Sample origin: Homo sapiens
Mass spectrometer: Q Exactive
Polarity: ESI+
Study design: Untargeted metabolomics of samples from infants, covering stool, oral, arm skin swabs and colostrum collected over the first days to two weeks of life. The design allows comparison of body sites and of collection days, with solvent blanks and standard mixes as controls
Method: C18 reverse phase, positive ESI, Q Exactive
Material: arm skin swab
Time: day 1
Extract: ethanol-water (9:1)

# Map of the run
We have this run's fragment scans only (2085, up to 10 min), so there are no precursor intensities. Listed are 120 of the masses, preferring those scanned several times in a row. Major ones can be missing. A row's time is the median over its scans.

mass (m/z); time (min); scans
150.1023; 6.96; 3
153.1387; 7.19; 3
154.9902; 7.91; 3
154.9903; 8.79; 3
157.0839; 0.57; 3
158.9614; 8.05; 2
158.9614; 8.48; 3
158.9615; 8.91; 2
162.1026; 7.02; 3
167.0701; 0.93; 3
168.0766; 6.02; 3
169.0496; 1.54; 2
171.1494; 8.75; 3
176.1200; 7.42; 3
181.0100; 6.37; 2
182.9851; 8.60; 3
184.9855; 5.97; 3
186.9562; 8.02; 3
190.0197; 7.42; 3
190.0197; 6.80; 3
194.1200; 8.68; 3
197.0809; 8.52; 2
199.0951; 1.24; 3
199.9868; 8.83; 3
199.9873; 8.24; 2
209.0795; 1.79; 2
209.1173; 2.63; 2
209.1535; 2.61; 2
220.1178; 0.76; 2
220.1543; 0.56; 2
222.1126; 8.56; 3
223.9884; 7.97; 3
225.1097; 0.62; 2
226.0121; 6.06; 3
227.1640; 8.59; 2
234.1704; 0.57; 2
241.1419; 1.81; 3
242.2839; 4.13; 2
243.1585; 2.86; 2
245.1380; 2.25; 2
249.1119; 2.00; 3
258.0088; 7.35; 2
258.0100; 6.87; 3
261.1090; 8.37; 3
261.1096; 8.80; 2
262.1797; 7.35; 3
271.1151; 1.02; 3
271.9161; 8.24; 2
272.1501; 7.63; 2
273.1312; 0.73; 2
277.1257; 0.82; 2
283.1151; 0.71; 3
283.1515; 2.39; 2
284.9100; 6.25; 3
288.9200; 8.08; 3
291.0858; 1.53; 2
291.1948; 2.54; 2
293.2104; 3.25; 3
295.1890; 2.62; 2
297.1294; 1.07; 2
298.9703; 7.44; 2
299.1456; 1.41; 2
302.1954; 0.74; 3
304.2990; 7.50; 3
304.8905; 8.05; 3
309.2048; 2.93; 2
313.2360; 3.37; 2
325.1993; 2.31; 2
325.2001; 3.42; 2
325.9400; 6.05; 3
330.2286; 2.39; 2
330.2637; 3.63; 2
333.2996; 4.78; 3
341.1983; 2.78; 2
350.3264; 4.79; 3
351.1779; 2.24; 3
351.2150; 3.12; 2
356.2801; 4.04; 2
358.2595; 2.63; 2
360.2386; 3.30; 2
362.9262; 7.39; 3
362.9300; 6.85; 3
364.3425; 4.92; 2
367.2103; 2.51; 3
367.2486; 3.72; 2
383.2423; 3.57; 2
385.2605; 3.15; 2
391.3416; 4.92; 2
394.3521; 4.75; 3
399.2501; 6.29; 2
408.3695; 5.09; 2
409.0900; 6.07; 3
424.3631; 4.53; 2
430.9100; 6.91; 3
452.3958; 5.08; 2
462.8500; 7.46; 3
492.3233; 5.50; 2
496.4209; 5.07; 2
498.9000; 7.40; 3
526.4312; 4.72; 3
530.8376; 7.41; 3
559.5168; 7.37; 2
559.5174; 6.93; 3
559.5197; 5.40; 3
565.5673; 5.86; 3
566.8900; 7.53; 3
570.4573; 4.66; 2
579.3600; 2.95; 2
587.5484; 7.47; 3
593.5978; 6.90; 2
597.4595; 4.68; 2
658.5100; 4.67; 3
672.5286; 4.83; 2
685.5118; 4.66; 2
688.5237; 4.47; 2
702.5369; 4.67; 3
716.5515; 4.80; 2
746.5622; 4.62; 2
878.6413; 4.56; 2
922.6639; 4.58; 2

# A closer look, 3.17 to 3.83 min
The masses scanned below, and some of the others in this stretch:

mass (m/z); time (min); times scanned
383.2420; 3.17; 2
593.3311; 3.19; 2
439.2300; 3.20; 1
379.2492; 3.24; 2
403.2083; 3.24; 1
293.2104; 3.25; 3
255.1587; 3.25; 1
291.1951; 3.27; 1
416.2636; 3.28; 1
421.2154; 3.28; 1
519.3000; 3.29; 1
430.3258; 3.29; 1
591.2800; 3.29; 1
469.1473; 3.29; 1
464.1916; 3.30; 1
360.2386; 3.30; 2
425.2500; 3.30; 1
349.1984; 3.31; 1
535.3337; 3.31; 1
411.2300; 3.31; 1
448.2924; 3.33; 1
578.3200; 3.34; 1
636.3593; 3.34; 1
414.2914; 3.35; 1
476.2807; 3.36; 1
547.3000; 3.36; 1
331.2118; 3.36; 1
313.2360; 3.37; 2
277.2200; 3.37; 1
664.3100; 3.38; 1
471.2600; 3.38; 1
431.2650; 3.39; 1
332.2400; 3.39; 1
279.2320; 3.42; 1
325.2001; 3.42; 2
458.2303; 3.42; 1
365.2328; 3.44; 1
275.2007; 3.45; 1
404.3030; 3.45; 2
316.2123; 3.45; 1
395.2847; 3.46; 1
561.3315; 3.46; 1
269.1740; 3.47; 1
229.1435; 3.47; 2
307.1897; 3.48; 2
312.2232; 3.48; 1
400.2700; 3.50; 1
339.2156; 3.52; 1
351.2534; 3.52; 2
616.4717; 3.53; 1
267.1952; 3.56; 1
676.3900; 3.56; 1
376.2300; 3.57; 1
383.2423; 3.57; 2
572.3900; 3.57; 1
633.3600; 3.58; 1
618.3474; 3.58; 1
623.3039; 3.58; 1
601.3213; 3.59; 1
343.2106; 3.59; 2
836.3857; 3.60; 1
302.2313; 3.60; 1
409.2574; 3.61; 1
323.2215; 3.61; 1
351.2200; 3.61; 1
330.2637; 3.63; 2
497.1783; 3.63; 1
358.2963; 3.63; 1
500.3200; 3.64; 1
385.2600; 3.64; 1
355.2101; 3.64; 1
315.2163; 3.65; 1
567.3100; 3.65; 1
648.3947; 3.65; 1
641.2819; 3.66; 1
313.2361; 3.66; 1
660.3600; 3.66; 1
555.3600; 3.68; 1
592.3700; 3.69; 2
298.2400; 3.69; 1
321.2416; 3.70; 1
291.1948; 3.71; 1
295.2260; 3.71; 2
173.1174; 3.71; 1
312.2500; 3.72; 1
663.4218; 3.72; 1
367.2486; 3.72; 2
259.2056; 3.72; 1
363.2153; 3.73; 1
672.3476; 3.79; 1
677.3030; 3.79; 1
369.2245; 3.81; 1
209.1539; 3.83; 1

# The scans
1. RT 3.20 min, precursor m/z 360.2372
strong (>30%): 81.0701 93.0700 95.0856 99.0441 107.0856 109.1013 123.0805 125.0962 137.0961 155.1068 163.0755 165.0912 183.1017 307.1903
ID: Likely formula C18H30O6 ([M+NH4]+, ion C18H34NO6+). A better scan would help confirm this. (p = 0.84).
Assigned peaks: m/z 81.0701 C6H9+ | m/z 93.0700 C7H9+ | m/z 95.0856 C7H11+ | m/z 99.0441 C5H7O2+ | m/z 107.0856 C8H11+ | m/z 109.1013 C8H13+ | m/z 137.0961 C9H13O+ | m/z 155.1068 C9H15O2+ | m/z 163.0755 C10H11O2+ | m/z 165.0912 C10H13O2+ | m/z 183.1017 C10H15O3+ | m/z 307.1903 C18H27O4+ loss of 2 H2O + NH3

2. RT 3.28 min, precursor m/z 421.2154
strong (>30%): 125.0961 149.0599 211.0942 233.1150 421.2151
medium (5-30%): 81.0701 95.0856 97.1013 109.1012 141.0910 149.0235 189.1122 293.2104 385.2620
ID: Fragments with one fitting formula: 109.1012 C8H13+, 97.1013 C7H13+, 95.0856 C7H11+, 81.0701 C6H9+.

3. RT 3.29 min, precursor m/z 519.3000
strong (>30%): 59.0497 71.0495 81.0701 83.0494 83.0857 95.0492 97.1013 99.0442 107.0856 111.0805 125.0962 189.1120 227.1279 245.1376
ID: Formula candidates: C22H47O13+ 0.08. Fragments with one fitting formula: 107.0856 C8H11+, 97.1013 C7H13+, 83.0857 C6H11+, 81.0701 C6H9+, 71.0495 C4H7O+, 59.0497 C3H7O+.

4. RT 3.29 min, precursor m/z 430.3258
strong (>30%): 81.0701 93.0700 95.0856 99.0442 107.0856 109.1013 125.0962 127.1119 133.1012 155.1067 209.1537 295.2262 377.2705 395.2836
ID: Fragments with one fitting formula: 133.1012 C10H13+, 109.1013 C8H13+, 107.0856 C8H11+, 95.0856 C7H11+, 93.0700 C7H9+, 81.0701 C6H9+.

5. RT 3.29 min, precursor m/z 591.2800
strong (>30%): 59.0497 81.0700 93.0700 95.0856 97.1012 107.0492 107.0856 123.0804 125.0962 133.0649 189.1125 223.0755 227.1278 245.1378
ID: Formula candidates: C31H43O11+ 0.27. Fragments with one fitting formula: 107.0856 C8H11+, 97.1012 C7H13+, 95.0856 C7H11+, 93.0700 C7H9+, 81.0700 C6H9+, 59.0497 C3H7O+.

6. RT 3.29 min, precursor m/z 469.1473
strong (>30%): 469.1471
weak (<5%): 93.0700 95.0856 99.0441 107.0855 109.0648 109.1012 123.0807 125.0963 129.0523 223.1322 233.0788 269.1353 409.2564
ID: Likely formula C23H26O9 ([M+Na]+, ion C23H26NaO9+). This ion alone may not settle the call. (p = 0.92).
Assigned peaks: m/z 93.0700 C7H9+ | m/z 95.0856 C7H11+ | m/z 99.0441 C5H7O2+ | m/z 107.0855 C8H11+ | m/z 109.0648 C7H9O+ | m/z 109.1012 C8H13+ | m/z 129.0523 C4H10NaO3+ | m/z 223.1322 C13H19O3+ | m/z 233.0788 C11H14NaO4+ | m/z 469.1471 C23H26NaO9+ precursor

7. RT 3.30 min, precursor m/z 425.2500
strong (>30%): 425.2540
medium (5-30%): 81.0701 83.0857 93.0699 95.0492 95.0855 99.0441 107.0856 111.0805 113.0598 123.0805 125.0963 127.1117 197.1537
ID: Best ion formula, uncertain: C21H38NaO7+. A better scan would help confirm this. (p = 0.69).
Assigned peaks: m/z 81.0701 C6H9+ | m/z 83.0857 C6H11+ | m/z 93.0699 C7H9+ | m/z 95.0492 C6H7O+ | m/z 95.0855 C7H11+ | m/z 99.0441 C5H7O2+ | m/z 107.0856 C8H11+ | m/z 111.0805 C7H11O+ | m/z 113.0598 C6H9O2+ | m/z 127.1117 C8H15O+ | m/z 197.1537 C12H21O2+ | m/z 425.2540 C21H38NaO7+ precursor

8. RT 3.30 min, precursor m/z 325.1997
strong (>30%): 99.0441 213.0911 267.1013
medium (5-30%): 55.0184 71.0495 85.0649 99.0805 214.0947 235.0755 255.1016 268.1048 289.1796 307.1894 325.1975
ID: Best ion formula, uncertain: C18H29O5+. A better scan would help confirm this. Some main peaks are unassigned, so the spectrum may be mixed.

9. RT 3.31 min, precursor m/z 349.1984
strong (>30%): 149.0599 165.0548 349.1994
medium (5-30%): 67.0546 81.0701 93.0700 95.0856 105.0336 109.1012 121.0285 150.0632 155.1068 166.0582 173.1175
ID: Best ion formula, uncertain: C20H29O5+. A better scan would help confirm this. (p = 0.62).
Assigned peaks: m/z 67.0546 C5H7+ | m/z 81.0701 C6H9+ | m/z 93.0700 C7H9+ | m/z 95.0856 C7H11+ | m/z 105.0336 C7H5O+ | m/z 109.1012 C8H13+ | m/z 121.0285 C7H5O2+ | m/z 149.0599 C9H9O2+ | m/z 155.1068 C9H15O2+ | m/z 165.0548 C9H9O3+ | m/z 173.1175 C9H17O3+ | m/z 349.1994 C20H29O5+ precursor

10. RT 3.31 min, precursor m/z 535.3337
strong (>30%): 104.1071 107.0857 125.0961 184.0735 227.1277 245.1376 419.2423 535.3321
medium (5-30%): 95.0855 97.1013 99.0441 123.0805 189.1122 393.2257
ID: Fragments with one fitting formula: 107.0857 C8H11+, 104.1071 C5H14NO+, 97.1013 C7H13+, 95.0855 C7H11+. Possible markers: 104.1071 (choline).

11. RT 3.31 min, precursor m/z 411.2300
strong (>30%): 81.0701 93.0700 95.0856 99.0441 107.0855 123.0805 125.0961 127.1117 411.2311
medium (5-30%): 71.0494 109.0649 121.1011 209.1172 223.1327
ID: Formula candidates: C22H36O5P+ 0.10. Fragments with one fitting formula: 107.0855 C8H11+, 95.0856 C7H11+, 93.0700 C7H9+, 81.0701 C6H9+, 71.0494 C4H7O+.

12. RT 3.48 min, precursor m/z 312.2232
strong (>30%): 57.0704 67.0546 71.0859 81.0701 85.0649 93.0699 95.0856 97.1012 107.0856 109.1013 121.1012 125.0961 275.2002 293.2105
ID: Best ion formula, uncertain: C18H31O4+. What was isolated is the M+1 isotope of that ion. (p = 0.71)

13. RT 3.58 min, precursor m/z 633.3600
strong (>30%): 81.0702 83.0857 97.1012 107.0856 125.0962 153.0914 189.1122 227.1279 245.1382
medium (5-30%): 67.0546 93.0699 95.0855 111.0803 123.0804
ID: Fragments with one fitting formula: 107.0856 C8H11+, 97.1012 C7H13+, 95.0855 C7H11+, 93.0699 C7H9+, 83.0857 C6H11+, 81.0702 C6H9+, 67.0546 C5H7+.

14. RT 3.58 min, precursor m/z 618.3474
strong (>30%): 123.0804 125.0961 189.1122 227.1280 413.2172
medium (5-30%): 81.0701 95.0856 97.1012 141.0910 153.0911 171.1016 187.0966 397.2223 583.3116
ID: Formula candidates: C30H52NO12+ 0.30. Precursor loses H2O + NH3 to 583.3116. Fragments with one fitting formula: 97.1012 C7H13+, 95.0856 C7H11+, 81.0701 C6H9+.

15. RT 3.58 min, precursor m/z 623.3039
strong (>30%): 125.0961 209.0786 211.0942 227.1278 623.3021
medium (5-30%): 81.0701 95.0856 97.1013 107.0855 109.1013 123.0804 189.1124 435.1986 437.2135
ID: Best ion formula, uncertain: C30H48NaO12+. (p = 0.58).
Assigned peaks: m/z 81.0701 C6H9+ | m/z 95.0856 C7H11+ | m/z 97.1013 C7H13+ | m/z 107.0855 C8H11+ | m/z 109.1013 C8H13+ | m/z 189.1124 C9H17O4+ | m/z 209.0786 C9H14NaO4+ | m/z 211.0942 C9H16NaO4+ | m/z 227.1278 C12H19O4+ | m/z 435.1986 C21H32NaO8+ | m/z 437.2135 C21H34NaO8+ | m/z 623.3021 C30H48NaO12+ precursor

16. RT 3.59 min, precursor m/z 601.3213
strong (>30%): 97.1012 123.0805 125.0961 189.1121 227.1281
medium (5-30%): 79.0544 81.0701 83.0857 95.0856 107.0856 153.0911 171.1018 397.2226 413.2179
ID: Likely formula C30H48O12 ([M+H]+, ion C30H49O12+). A better scan would help confirm this. (p = 0.86).
Assigned peaks: m/z 79.0544 C6H7+ | m/z 81.0701 C6H9+ | m/z 83.0857 C6H11+ | m/z 95.0856 C7H11+ | m/z 97.1012 C7H13+ | m/z 107.0856 C8H11+ | m/z 153.0911 C9H13O2+ | m/z 171.1018 C9H15O3+ | m/z 189.1121 C9H17O4+ | m/z 227.1281 C12H19O4+ | m/z 397.2226 C21H33O7+ | m/z 413.2179 C21H33O8+

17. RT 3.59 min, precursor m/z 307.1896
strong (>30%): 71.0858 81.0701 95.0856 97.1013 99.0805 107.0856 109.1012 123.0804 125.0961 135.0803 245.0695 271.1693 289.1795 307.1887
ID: Tentatively the lipid FA 18:5;O2 (C18H26O4, [M+H]+). A better scan would help confirm this. (p = 0.51).
Assigned peaks: m/z 71.0858 C5H11+ | m/z 81.0701 C6H9+ | m/z 95.0856 C7H11+ | m/z 97.1013 C7H13+ | m/z 99.0805 C6H11O+ | m/z 107.0856 C8H11+ | m/z 109.1012 C8H13+ | m/z 135.0803 C9H11O+ | m/z 271.1693 C18H23O2+ loss of 2 H2O | m/z 289.1795 C18H25O3+ loss of H2O | m/z 307.1887 C18H27O4+ precursor

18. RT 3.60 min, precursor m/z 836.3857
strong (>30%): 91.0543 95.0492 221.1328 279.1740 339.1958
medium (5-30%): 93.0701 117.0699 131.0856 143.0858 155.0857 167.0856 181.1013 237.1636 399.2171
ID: Fragments with one fitting formula: 155.0857 C12H11+, 143.0858 C11H11+, 131.0856 C10H11+, 117.0699 C9H9+, 93.0701 C7H9+, 91.0543 C7H7+. Possible markers: 91.0543 (benzyl or tropylium).

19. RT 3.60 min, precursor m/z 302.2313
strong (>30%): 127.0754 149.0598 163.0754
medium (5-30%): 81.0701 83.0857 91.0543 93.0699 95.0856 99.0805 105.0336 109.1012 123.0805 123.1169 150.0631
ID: Formula candidates: C16H32NO4+ 0.37. Fragments with one fitting formula: 123.1169 C9H15+, 109.1012 C8H13+, 95.0856 C7H11+, 93.0699 C7H9+, 91.0543 C7H7+, 83.0857 C6H11+, 81.0701 C6H9+. Possible markers: 91.0543 (benzyl or tropylium).

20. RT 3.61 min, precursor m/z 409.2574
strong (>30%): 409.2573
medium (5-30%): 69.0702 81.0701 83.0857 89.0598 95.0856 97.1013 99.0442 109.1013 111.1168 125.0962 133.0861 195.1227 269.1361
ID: Formula candidates: C23H37O6+ 0.44. Fragments with one fitting formula: 111.1168 C8H15+, 109.1013 C8H13+, 97.1013 C7H13+, 95.0856 C7H11+, 89.0598 C4H9O2+, 83.0857 C6H11+, 81.0701 C6H9+, 69.0702 C5H9+. Possible markers: 89.0598 (polyethylene glycol unit).

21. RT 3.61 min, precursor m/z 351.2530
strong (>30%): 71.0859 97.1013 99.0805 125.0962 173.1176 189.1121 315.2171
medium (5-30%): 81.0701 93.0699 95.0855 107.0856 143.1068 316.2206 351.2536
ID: Likely formula C21H34O4 ([M+H]+, ion C21H35O4+). (p = 0.82).
Assigned peaks: m/z 71.0859 C5H11+ | m/z 81.0701 C6H9+ | m/z 93.0699 C7H9+ | m/z 95.0855 C7H11+ | m/z 97.1013 C7H13+ | m/z 99.0805 C6H11O+ | m/z 107.0856 C8H11+ | m/z 143.1068 C8H15O2+ | m/z 173.1176 C9H17O3+ | m/z 189.1121 C9H17O4+ | m/z 351.2536 C21H35O4+ precursor

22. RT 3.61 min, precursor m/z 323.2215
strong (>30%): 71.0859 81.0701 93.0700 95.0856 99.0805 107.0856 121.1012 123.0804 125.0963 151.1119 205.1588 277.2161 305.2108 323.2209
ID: Level 3: related to FA 18:3;O, with +CO (+27.9949 Da). Formula C19H30O4, [M+H]+. The formula is firmer than the structure.
Assigned peaks: m/z 71.0859 C5H11+ | m/z 81.0701 C6H9+ | m/z 93.0700 C7H9+ | m/z 95.0856 C7H11+ | m/z 99.0805 C6H11O+ | m/z 107.0856 C8H11+ | m/z 151.1119 C10H15O+ | m/z 277.2161 C18H29O2+ loss of CH2O2 | m/z 305.2108 C19H29O3+ loss of H2O | m/z 323.2209 C19H31O4+ precursor

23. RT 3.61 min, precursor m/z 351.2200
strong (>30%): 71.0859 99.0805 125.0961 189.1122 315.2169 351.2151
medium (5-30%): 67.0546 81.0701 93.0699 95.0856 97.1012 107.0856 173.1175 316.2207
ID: Formula candidates: C17H35O5S+ 0.81. The first would be C17H34O5S as [M+H]+. If C17H35O5S+: assigned product ions: 315.2169 C17H31O5+, 189.1122 C9H17O4+, 173.1175 C9H17O3+, 107.0856 C8H11+, 99.0805 C6H11O+, 97.1012 C7H13+, 95.0856 C7H11+, 93.0699 C7H9+, 81.0701 C6H9+, 71.0859 C5H11+, 67.0546 C5H7+.

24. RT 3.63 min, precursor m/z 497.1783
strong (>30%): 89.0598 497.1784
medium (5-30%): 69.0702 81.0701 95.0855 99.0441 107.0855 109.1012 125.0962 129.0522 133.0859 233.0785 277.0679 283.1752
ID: Likely formula C25H30O9 ([M+Na]+, ion C25H30NaO9+). A better scan would help confirm this. (p = 0.83).
Assigned peaks: m/z 69.0702 C5H9+ | m/z 81.0701 C6H9+ | m/z 89.0598 C4H9O2+ | m/z 95.0855 C7H11+ | m/z 99.0441 C5H7O2+ | m/z 107.0855 C8H11+ | m/z 109.1012 C8H13+ | m/z 129.0522 C4H10NaO3+ | m/z 133.0859 C6H13O3+ | m/z 233.0785 C11H14NaO4+ | m/z 277.0679 C12H14NaO6+ | m/z 497.1784 C25H30NaO9+ precursor

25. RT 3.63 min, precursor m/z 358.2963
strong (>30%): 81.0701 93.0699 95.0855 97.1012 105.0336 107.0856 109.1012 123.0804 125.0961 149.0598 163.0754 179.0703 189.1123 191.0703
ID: Best ion formula, uncertain: C20H40NO4+. A better scan would help confirm this. (p = 0.78).
Assigned peaks: m/z 81.0701 C6H9+ | m/z 93.0699 C7H9+ | m/z 95.0855 C7H11+ | m/z 97.1012 C7H13+ | m/z 105.0336 C7H5O+ | m/z 107.0856 C8H11+ | m/z 109.1012 C8H13+ | m/z 149.0598 C9H9O2+ | m/z 163.0754 C10H11O2+ | m/z 189.1123 C9H17O4+

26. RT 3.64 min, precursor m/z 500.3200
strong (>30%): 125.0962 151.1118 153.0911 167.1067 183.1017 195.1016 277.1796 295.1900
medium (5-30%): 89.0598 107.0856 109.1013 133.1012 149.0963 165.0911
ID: Likely formula C26H42O8 ([M+NH4]+, ion C26H46NO8+). A better scan would help confirm this. (p = 0.86).
Assigned peaks: m/z 89.0598 C4H9O2+ | m/z 107.0856 C8H11+ | m/z 109.1013 C8H13+ | m/z 133.1012 C10H13+ | m/z 149.0963 C10H13O+ | m/z 151.1118 C10H15O+ | m/z 153.0911 C9H13O2+ | m/z 165.0911 C10H13O2+ | m/z 167.1067 C10H15O2+ | m/z 183.1017 C10H15O3+ | m/z 195.1016 C11H15O3+ | m/z 277.1796 C17H25O3+ | m/z 295.1900 C17H27O4+

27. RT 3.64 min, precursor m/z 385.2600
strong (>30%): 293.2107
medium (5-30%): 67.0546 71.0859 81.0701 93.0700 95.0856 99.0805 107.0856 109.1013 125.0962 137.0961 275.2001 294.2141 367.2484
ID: Best ion formula, uncertain: C21H37O6+. This ion alone may not settle the call. (p = 0.87).
Assigned peaks: m/z 67.0546 C5H7+ | m/z 71.0859 C5H11+ | m/z 81.0701 C6H9+ | m/z 93.0700 C7H9+ | m/z 95.0856 C7H11+ | m/z 99.0805 C6H11O+ | m/z 107.0856 C8H11+ | m/z 109.1013 C8H13+ | m/z 137.0961 C9H13O+ | m/z 275.2001 C18H27O2+ | m/z 293.2107 C18H29O3+ loss of C3H8O3 | m/z 367.2484 C21H35O5+ loss of H2O

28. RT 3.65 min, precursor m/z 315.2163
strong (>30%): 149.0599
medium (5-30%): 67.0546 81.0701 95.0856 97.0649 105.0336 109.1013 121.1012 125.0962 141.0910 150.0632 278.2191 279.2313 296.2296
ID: Likely formula C17H30O5 ([M+H]+, ion C17H31O5+). (p = 0.79).
Assigned peaks: m/z 67.0546 C5H7+ | m/z 81.0701 C6H9+ | m/z 95.0856 C7H11+ | m/z 97.0649 C6H9O+ | m/z 105.0336 C7H5O+ | m/z 109.1013 C8H13+ | m/z 141.0910 C8H13O2+ | m/z 149.0599 C9H9O2+

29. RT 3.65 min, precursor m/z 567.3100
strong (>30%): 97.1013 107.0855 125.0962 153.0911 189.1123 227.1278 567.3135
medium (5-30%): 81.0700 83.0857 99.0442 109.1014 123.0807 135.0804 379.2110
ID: Formula candidates: C37H43O5+ 0.17. Fragments with one fitting formula: 109.1014 C8H13+, 107.0855 C8H11+, 97.1013 C7H13+, 83.0857 C6H11+, 81.0700 C6H9+.

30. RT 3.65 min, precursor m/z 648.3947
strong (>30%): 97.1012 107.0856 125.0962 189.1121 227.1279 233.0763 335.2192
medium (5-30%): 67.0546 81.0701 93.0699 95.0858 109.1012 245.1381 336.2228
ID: Likely formula C32H54O12 ([M+NH4]+, ion C32H58NO12+). A better scan would help confirm this. (p = 0.81).
Assigned peaks: m/z 67.0546 C5H7+ | m/z 81.0701 C6H9+ | m/z 93.0699 C7H9+ | m/z 95.0858 C7H11+ | m/z 97.1012 C7H13+ | m/z 107.0856 C8H11+ | m/z 109.1012 C8H13+ | m/z 189.1121 C9H17O4+ | m/z 227.1279 C12H19O4+ | m/z 245.1381 C12H21O5+

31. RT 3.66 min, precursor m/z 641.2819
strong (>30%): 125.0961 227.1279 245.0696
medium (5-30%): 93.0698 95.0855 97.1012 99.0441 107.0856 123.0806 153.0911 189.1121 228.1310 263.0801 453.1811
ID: Fragments with one fitting formula: 107.0856 C8H11+, 97.1012 C7H13+, 95.0855 C7H11+, 93.0698 C7H9+.

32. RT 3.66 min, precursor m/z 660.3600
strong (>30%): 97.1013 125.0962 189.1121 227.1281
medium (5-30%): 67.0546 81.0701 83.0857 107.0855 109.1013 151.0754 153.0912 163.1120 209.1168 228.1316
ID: Best ion formula, uncertain: C32H54NO13+. The call may need more than this one scan. (p = 0.54).
Assigned peaks: m/z 67.0546 C5H7+ | m/z 81.0701 C6H9+ | m/z 83.0857 C6H11+ | m/z 97.1013 C7H13+ | m/z 107.0855 C8H11+ | m/z 109.1013 C8H13+ | m/z 151.0754 C9H11O2+ | m/z 153.0912 C9H13O2+ | m/z 163.1120 C11H15O+ | m/z 189.1121 C9H17O4+ | m/z 209.1168 C12H17O3+ | m/z 227.1281 C12H19O4+

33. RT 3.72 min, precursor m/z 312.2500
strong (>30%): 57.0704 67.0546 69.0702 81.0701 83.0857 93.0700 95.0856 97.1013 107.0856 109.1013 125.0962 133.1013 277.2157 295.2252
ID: Fragments with one fitting formula: 109.1013 C8H13+, 107.0856 C8H11+, 97.1013 C7H13+, 95.0856 C7H11+, 93.0700 C7H9+, 83.0857 C6H11+, 81.0701 C6H9+, 69.0702 C5H9+, 67.0546 C5H7+, 57.0704 C4H9+.

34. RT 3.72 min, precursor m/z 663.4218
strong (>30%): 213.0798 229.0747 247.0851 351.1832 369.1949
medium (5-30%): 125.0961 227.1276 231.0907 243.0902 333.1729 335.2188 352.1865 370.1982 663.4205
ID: Unknown.

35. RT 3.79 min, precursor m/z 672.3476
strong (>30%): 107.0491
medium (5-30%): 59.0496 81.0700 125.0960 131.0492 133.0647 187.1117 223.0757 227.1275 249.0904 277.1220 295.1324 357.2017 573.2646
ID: Fragments with one fitting formula: 81.0700 C6H9+, 59.0496 C3H7O+.

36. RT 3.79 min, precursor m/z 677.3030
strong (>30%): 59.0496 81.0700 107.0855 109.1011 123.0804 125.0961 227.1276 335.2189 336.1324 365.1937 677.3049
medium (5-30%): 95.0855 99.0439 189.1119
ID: Fragments with one fitting formula: 109.1011 C8H13+, 107.0855 C8H11+, 95.0855 C7H11+, 81.0700 C6H9+, 59.0496 C3H7O+.

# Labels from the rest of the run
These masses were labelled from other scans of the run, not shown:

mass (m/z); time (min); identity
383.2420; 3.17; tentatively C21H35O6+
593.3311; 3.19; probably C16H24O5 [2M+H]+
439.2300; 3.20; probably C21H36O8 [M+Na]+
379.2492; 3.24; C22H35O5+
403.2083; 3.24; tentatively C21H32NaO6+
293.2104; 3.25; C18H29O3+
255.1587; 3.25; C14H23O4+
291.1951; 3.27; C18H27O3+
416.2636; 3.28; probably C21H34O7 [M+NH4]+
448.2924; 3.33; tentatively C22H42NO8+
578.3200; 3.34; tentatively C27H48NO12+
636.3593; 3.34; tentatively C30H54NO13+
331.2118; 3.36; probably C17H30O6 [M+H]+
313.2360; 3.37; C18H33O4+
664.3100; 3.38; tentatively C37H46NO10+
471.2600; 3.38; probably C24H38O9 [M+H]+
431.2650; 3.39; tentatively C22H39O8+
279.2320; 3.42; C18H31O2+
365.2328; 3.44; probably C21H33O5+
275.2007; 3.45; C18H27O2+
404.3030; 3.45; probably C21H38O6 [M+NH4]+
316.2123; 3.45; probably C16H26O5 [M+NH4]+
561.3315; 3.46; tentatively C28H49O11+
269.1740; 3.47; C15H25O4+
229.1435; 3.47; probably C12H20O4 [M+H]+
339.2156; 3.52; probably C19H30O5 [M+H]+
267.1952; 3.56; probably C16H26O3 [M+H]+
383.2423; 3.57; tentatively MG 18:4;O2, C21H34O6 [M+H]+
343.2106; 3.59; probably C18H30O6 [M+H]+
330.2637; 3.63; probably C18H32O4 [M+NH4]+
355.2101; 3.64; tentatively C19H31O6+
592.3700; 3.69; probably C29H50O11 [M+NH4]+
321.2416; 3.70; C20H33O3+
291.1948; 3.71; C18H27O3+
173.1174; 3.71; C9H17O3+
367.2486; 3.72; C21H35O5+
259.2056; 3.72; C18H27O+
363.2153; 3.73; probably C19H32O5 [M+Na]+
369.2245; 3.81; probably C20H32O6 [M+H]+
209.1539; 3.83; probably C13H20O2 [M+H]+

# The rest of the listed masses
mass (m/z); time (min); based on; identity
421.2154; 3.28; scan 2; unassigned
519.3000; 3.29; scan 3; unassigned
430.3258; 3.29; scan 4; unassigned
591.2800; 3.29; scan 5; unassigned
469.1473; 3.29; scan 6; probably C23H26O9 [M+Na]+
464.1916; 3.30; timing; probably [M+NH4]+ of the molecule that gives 469.1473 (C23H26O9)
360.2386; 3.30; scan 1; probably C18H30O6 [M+NH4]+
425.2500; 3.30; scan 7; tentatively C21H38NaO7+
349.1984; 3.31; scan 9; tentatively C20H29O5+
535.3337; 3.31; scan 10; unassigned
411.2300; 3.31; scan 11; unassigned
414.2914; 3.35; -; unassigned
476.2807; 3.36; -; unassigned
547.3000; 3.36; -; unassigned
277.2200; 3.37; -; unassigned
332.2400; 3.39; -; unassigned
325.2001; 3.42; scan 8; tentatively C18H29O5+ (the spectrum may be mixed)
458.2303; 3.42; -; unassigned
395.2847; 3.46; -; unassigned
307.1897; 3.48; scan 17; tentatively FA 18:5;O2, C18H26O4 [M+H]+
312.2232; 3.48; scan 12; perhaps an isotope peak of C18H31O4+
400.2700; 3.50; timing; probably [M+NH4]+ of the molecule that gives 383.2423 (tentatively MG 18:4;O2)
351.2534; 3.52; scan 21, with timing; probably [M+H-2H2O]+ of the molecule that gives 404.3030 (C21H38O6)
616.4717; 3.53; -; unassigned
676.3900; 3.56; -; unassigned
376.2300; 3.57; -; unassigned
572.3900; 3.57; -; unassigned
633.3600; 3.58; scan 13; unassigned
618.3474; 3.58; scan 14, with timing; probably [M+NH4]+ of the molecule that gives 601.3213 (C30H48O12)
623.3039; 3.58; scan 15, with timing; probably [M+Na]+ of the molecule that gives 601.3213 (C30H48O12)
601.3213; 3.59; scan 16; probably C30H48O12 [M+H]+
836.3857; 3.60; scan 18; unassigned
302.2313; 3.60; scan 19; unassigned
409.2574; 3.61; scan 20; unassigned
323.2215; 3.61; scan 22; probably C19H30O4 [M+H]+
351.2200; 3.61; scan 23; unassigned
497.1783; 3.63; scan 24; probably C25H30O9 [M+Na]+
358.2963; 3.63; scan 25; tentatively C20H40NO4+
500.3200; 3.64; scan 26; probably C26H42O8 [M+NH4]+
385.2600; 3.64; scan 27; tentatively C21H37O6+
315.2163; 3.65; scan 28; probably C17H30O5 [M+H]+
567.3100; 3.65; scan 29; unassigned
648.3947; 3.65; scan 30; probably C32H54O12 [M+NH4]+
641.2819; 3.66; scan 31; unassigned
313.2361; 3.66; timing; probably [M+H]+ of the molecule that gives 330.2637 (C18H32O4)
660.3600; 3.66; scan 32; tentatively C32H54NO13+
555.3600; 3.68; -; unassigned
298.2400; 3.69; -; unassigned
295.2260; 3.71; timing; probably [M+H-H2O]+ of the molecule that gives 330.2637 (C18H32O4)
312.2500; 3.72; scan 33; unassigned
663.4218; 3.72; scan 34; unassigned
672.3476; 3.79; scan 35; unassigned
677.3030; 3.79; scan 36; unassigned

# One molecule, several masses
- At 3.29 min, 2 masses probably come from one molecule, C23H26O9: 469.1473 [M+Na]+ and 464.1916 [M+NH4]+.
- At 3.45 min, 2 masses probably come from one molecule, C21H38O6: 404.3030 [M+NH4]+ and 351.2534 [M+H-2H2O]+.
- At 3.57 min, 2 masses probably come from one molecule, tentatively MG 18:4;O2 (C21H34O6): 383.2423 [M+H]+ and 400.2700 [M+NH4]+.
- At 3.59 min, 3 masses probably come from one molecule, C30H48O12: 601.3213 [M+H]+, 623.3039 [M+Na]+ and 618.3474 [M+NH4]+.
- At 3.63 min, 3 masses probably come from one molecule, C18H32O4: 330.2637 [M+NH4]+, 313.2361 [M+H]+ and 295.2260 [M+H-H2O]+.